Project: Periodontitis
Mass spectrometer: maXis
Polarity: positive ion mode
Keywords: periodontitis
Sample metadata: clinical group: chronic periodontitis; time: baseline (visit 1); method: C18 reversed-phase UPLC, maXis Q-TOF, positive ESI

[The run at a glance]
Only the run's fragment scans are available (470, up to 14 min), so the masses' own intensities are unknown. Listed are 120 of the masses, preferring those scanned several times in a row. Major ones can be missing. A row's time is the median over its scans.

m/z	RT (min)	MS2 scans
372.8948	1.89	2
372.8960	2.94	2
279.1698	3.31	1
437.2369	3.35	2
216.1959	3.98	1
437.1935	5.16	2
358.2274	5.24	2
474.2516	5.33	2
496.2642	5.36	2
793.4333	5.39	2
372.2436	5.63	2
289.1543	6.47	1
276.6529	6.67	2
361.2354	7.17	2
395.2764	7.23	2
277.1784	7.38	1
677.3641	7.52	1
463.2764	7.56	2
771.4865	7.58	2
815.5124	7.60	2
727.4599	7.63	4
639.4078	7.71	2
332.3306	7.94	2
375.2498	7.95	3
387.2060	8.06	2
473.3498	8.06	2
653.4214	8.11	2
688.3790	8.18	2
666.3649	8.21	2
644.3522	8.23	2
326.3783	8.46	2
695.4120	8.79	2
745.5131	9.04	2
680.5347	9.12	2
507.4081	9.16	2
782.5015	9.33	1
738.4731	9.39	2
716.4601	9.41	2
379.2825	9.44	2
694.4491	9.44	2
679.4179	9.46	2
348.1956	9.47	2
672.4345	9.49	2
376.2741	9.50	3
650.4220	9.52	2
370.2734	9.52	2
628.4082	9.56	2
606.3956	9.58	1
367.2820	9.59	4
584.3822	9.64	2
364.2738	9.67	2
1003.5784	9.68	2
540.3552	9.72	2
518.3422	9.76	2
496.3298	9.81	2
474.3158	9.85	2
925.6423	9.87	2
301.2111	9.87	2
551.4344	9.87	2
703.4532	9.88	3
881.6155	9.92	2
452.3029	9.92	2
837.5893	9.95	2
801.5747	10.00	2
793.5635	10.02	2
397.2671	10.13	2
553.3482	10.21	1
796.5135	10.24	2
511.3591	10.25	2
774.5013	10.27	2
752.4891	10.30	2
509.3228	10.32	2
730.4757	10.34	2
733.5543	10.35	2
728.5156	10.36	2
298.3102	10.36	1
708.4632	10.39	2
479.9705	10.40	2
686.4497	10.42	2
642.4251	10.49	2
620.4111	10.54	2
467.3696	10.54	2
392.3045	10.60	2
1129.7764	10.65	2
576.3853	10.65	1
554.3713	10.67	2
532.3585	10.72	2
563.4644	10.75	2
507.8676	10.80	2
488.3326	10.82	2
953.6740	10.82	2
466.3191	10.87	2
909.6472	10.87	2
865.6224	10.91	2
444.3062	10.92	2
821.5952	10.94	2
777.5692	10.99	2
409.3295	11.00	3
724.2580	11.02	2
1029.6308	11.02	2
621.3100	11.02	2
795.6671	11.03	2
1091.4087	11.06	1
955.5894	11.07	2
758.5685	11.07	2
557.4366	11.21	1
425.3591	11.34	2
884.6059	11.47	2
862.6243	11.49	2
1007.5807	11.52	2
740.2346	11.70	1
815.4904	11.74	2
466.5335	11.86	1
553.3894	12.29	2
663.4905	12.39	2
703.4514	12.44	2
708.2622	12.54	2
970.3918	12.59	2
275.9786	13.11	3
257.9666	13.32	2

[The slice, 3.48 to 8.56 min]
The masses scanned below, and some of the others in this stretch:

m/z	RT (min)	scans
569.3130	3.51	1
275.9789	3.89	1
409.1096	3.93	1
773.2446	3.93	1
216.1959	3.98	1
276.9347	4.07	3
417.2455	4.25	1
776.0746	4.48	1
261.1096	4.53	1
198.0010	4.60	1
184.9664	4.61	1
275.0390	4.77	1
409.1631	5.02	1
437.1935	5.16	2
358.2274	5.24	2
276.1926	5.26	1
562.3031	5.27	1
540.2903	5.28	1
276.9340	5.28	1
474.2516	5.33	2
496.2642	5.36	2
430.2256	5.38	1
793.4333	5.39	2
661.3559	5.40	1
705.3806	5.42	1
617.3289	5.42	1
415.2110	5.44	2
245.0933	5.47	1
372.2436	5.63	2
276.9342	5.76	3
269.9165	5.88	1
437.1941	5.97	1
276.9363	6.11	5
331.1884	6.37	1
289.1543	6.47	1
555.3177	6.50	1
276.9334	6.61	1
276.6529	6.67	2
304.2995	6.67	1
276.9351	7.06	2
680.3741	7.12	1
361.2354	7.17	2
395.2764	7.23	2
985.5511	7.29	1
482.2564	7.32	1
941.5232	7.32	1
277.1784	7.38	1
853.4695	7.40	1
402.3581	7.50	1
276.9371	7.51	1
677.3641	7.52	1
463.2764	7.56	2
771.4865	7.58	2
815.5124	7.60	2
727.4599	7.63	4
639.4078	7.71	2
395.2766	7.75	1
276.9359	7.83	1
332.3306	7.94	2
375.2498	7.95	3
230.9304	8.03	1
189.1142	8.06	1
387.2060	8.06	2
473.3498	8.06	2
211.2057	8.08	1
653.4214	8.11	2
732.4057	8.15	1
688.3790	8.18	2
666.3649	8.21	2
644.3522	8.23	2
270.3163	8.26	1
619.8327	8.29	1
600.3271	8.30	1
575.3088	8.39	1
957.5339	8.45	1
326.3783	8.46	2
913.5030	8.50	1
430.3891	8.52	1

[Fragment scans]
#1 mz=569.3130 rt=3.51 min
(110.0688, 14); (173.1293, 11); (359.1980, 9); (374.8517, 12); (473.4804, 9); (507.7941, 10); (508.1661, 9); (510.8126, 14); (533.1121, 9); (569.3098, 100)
Ion formula probably C24H50NaO13+. Another ion of the same compound would help confirm this.

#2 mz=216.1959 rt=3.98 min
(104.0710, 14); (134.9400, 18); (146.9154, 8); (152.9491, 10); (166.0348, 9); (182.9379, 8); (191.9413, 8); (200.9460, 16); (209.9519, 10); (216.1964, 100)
Ion formula probably C12H26NO2+.

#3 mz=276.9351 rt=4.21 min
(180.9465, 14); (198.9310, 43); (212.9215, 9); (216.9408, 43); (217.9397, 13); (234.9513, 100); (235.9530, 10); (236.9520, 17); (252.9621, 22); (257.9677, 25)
Likely inorganic or metal-containing ion. Estimated probability 0.80.

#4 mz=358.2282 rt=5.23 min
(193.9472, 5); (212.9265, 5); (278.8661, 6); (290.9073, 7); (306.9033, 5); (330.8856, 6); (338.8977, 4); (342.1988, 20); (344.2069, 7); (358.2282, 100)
Ion formula probably C24H28N3+.

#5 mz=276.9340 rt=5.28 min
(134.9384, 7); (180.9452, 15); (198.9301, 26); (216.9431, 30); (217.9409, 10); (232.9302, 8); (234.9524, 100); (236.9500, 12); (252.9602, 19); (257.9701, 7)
Likely inorganic or metal-containing ion. Estimated probability 0.80.

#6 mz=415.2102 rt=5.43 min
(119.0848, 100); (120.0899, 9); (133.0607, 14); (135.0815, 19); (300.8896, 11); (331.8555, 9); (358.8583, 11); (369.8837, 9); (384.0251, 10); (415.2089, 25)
Ion formula probably C24H31O6+. Estimated probability 0.60.
Peaks:
415.2089 C24H31O6+ precursor
135.0815 C9H11O+
119.0848 C9H11+

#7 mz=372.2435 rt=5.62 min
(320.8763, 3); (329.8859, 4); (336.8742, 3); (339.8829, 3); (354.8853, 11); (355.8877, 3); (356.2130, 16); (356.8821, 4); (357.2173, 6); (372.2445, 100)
[M]+ of C25H30N3; best candidate, uncertain: Gentian violet cation, CN(C)c1ccc(C(=C2C=CC(=[N+](C)C)C=C2)c2ccc(N(C)C)cc2)cc1.

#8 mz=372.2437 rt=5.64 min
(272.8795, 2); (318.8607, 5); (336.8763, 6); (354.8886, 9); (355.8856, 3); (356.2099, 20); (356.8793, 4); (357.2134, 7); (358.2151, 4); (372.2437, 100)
[M]+ of C25H30N3; best candidate, uncertain: Gentian violet cation, CN(C)c1ccc(C(=C2C=CC(=[N+](C)C)C=C2)c2ccc(N(C)C)cc2)cc1.

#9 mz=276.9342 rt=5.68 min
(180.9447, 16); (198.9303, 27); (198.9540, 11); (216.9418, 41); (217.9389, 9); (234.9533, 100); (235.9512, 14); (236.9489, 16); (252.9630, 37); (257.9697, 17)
Likely inorganic or metal-containing ion. Estimated probability 0.80.

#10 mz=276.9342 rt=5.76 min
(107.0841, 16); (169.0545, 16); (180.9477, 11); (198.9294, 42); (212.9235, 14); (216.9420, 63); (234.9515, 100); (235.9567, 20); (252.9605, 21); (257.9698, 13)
Likely inorganic or metal-containing ion. Estimated probability 0.80.

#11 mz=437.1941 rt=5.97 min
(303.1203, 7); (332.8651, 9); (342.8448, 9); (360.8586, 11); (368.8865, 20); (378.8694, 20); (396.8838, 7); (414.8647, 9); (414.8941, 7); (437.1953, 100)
Ion formula probably C24H30NaO6+. Another ion of the same compound would help confirm this.

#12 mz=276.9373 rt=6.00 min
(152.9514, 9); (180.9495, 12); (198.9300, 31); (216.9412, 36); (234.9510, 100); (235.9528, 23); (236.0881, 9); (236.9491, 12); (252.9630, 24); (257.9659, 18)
Likely inorganic or metal-containing ion. Estimated probability 0.80.

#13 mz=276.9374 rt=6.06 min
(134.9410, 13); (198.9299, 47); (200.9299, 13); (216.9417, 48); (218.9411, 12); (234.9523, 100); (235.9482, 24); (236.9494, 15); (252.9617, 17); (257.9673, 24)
Likely inorganic or metal-containing ion. Estimated probability 0.80.

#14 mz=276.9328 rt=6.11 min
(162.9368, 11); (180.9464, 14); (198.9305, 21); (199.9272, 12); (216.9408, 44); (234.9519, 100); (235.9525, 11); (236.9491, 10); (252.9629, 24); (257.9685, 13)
Likely inorganic or metal-containing ion. Estimated probability 0.80.

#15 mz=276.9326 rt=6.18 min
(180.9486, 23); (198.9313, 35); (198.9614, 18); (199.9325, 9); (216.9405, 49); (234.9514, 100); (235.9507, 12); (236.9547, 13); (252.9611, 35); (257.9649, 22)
Likely inorganic or metal-containing ion. Estimated probability 0.80.

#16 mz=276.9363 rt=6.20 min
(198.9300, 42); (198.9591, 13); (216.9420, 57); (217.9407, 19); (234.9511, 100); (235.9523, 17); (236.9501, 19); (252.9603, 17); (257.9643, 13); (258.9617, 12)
Likely inorganic or metal-containing ion. Estimated probability 0.80.

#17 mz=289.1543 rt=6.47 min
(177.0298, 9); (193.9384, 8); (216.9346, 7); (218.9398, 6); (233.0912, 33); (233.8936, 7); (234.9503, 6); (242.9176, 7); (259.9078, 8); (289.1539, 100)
Ion formula probably C12H27NaO4P+. This scan alone may not settle the call.

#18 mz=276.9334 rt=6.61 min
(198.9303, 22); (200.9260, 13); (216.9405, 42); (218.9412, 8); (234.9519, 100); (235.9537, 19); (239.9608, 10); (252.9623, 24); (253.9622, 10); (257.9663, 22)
Likely inorganic or metal-containing ion. Estimated probability 0.80.

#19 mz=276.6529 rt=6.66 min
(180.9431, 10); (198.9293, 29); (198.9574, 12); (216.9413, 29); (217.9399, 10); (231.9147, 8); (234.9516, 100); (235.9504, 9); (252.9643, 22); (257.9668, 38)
Likely inorganic or metal-containing ion. Estimated probability 0.80.

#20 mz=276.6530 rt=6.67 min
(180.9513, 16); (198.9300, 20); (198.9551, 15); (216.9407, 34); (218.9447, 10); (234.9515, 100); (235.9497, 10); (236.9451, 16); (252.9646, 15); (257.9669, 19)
Likely inorganic or metal-containing ion. Estimated probability 0.80.

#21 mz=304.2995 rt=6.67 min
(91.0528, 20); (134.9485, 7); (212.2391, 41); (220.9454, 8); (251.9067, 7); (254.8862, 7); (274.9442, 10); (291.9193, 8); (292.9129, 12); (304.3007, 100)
Ion formula C21H38N+; adduct and structure open.

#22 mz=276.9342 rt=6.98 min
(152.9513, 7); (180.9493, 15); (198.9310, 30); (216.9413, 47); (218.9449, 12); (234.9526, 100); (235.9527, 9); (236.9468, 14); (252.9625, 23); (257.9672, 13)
Likely inorganic or metal-containing ion. Estimated probability 0.80.

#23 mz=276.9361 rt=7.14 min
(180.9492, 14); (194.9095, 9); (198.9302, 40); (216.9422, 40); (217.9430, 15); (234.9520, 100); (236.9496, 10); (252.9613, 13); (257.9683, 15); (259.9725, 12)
Likely inorganic or metal-containing ion. Estimated probability 0.80.

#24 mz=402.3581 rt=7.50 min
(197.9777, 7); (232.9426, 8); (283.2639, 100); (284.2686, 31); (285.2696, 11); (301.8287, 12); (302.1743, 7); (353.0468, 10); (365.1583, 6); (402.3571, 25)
Ion formula probably C23H48NO4+. Estimated probability 0.52.
Peaks:
402.3571 C23H48NO4+ precursor
283.2639 C18H35O2+ (loss of C5H13NO2)

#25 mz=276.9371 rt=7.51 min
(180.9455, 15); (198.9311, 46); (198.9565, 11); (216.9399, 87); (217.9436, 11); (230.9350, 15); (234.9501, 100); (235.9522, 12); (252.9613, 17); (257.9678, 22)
Likely inorganic or metal-containing ion. Estimated probability 0.80.

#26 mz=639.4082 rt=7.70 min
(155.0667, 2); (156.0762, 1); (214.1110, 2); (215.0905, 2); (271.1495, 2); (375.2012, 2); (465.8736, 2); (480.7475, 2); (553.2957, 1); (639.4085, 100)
Ion formula probably C33H60NaO10+.

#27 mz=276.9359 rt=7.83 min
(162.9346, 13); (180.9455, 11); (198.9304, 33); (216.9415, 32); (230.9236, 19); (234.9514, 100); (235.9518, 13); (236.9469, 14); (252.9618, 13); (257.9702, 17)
Likely inorganic or metal-containing ion. Estimated probability 0.80.

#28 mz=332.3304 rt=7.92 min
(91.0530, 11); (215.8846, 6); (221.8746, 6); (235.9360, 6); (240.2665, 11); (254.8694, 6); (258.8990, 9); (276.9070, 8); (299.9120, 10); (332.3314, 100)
Ion formula probably C23H42N+.

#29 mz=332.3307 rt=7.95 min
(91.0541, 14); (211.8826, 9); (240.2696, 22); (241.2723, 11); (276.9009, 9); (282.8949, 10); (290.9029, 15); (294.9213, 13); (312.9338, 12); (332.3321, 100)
[M]+ of C23H42N; probably Benzyl-dimethyl-tetradecylammonium, CCCCCCCCCCCCCC[N+](C)(C)Cc1ccccc1 or a near isomer.

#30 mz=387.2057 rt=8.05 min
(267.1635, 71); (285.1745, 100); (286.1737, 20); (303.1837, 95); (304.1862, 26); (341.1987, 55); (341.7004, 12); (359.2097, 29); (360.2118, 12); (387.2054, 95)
Neutral losses: CO to 359.2097, CH2O2 to 341.1987. Formula candidates: C17H31N4O4S+ 0.11. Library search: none.

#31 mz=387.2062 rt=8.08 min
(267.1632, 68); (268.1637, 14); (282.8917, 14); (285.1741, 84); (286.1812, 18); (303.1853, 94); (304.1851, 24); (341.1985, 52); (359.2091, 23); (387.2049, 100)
Neutral losses: CO to 359.2091, CH2O2 to 341.1985. Formula candidates: C17H31N4O4S+ 0.12. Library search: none.

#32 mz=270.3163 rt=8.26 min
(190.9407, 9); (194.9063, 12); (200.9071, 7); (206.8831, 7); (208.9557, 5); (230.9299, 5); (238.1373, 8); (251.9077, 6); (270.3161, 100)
Ion formula probably C18H40N+.

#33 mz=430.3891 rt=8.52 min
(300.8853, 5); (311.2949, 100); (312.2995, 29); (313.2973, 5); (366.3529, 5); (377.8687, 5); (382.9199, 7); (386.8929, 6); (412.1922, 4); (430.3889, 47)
Tentatively bis(2-hydroxyethyl)-methyl-(2-octadecanoyloxyethyl)azanium, CCCCCCCCCCCCCCCCCC(=O)OCC[N+](C)(CCO)CCO or a related isomer (C25H52NO4, [M]+). Estimated probability 0.58.
Peaks:
430.3889 C25H52NO4+ precursor
311.2949 C20H39O2+ (loss of C5H13NO2)

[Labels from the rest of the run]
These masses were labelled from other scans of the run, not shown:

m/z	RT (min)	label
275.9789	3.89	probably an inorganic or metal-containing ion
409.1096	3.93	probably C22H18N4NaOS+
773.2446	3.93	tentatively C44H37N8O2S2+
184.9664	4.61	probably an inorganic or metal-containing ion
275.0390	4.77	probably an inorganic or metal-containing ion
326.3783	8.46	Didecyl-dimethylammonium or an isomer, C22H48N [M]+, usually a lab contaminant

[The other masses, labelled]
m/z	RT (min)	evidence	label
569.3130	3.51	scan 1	tentatively C24H50NaO13+
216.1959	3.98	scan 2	tentatively C12H26NO2+
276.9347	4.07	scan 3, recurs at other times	probably an inorganic or metal-containing ion (perhaps background, or a peak's tail)
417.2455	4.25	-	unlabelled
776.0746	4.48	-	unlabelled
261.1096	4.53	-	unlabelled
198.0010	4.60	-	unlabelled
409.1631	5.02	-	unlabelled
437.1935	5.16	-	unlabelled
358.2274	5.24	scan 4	tentatively C24H28N3+
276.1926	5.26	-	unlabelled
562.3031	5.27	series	probably a PEG-type polymer or detergent, one of a series 44.026 Da apart in neutral mass
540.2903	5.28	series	probably a PEG-type polymer or detergent, one of a series 44.026 Da apart in neutral mass
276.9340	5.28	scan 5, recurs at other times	probably an inorganic or metal-containing ion (perhaps background, or a peak's tail)
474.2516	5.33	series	probably a PEG-type polymer or detergent, one of a series 44.026 Da apart in neutral mass
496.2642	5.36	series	probably a PEG-type polymer or detergent, one of a series 44.026 Da apart in neutral mass
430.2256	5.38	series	probably a PEG-type polymer or detergent, one of a series 44.026 Da apart in neutral mass
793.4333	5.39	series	probably a PEG-type polymer or detergent, one of a series 44.026 Da apart in neutral mass
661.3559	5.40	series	probably a PEG-type polymer or detergent, one of a series 44.026 Da apart in neutral mass
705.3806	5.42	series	probably a PEG-type polymer or detergent, one of a series 44.026 Da apart in neutral mass
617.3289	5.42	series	probably a PEG-type polymer or detergent, one of a series 44.026 Da apart in neutral mass
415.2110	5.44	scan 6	tentatively C24H31O6+
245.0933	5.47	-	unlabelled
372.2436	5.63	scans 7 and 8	tentatively Gentian violet cation, C25H30N3 [M]+, usually a lab contaminant
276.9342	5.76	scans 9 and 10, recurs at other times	probably an inorganic or metal-containing ion (perhaps background, or a peak's tail)
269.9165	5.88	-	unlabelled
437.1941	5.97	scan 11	tentatively C24H30NaO6+
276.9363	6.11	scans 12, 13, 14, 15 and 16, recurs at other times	probably an inorganic or metal-containing ion (perhaps background, or a peak's tail)
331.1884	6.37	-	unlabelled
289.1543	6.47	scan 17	tentatively C12H27NaO4P+
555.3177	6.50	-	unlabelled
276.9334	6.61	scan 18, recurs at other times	probably an inorganic or metal-containing ion (perhaps background, or a peak's tail)
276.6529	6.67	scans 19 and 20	probably an inorganic or metal-containing ion
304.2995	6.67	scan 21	probably C21H38N+
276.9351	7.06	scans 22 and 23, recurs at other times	probably an inorganic or metal-containing ion (perhaps background, or a peak's tail)
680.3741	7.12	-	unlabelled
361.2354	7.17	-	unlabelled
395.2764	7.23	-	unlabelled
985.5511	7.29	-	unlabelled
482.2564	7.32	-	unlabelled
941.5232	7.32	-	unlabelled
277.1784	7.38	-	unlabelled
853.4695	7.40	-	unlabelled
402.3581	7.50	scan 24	tentatively C23H48NO4+
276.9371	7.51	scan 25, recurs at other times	probably an inorganic or metal-containing ion (perhaps background, or a peak's tail)
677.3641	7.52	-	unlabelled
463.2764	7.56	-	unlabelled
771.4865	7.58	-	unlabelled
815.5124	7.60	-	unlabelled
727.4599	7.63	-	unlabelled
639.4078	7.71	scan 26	tentatively C33H60NaO10+
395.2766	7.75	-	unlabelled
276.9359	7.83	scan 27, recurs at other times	probably an inorganic or metal-containing ion (perhaps background, or a peak's tail)
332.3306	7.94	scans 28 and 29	likely Benzyl-dimethyl-tetradecylammonium or an isomer, C23H42N [M]+, usually a lab contaminant
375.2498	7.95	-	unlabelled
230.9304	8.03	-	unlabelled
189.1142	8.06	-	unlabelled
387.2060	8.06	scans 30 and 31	unlabelled
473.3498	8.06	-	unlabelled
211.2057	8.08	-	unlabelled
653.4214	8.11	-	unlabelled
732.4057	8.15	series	probably a PEG-type polymer or detergent, one of a series 44.026 Da apart in neutral mass
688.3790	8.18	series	probably a PEG-type polymer or detergent, one of a series 44.026 Da apart in neutral mass
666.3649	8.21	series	probably a PEG-type polymer or detergent, one of a series 44.026 Da apart in neutral mass
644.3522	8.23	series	probably a PEG-type polymer or detergent, one of a series 44.026 Da apart in neutral mass
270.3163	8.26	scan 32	tentatively C18H40N+
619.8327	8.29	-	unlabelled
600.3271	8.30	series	probably a PEG-type polymer or detergent, one of a series 44.026 Da apart in neutral mass
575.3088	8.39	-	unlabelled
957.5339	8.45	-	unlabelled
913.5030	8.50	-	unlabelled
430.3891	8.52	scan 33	tentatively bis(2-hydroxyethyl)-methyl-(2-octadecanoyloxyethyl)azanium or an isomer, C25H52NO4 [M]+, usually a lab contaminant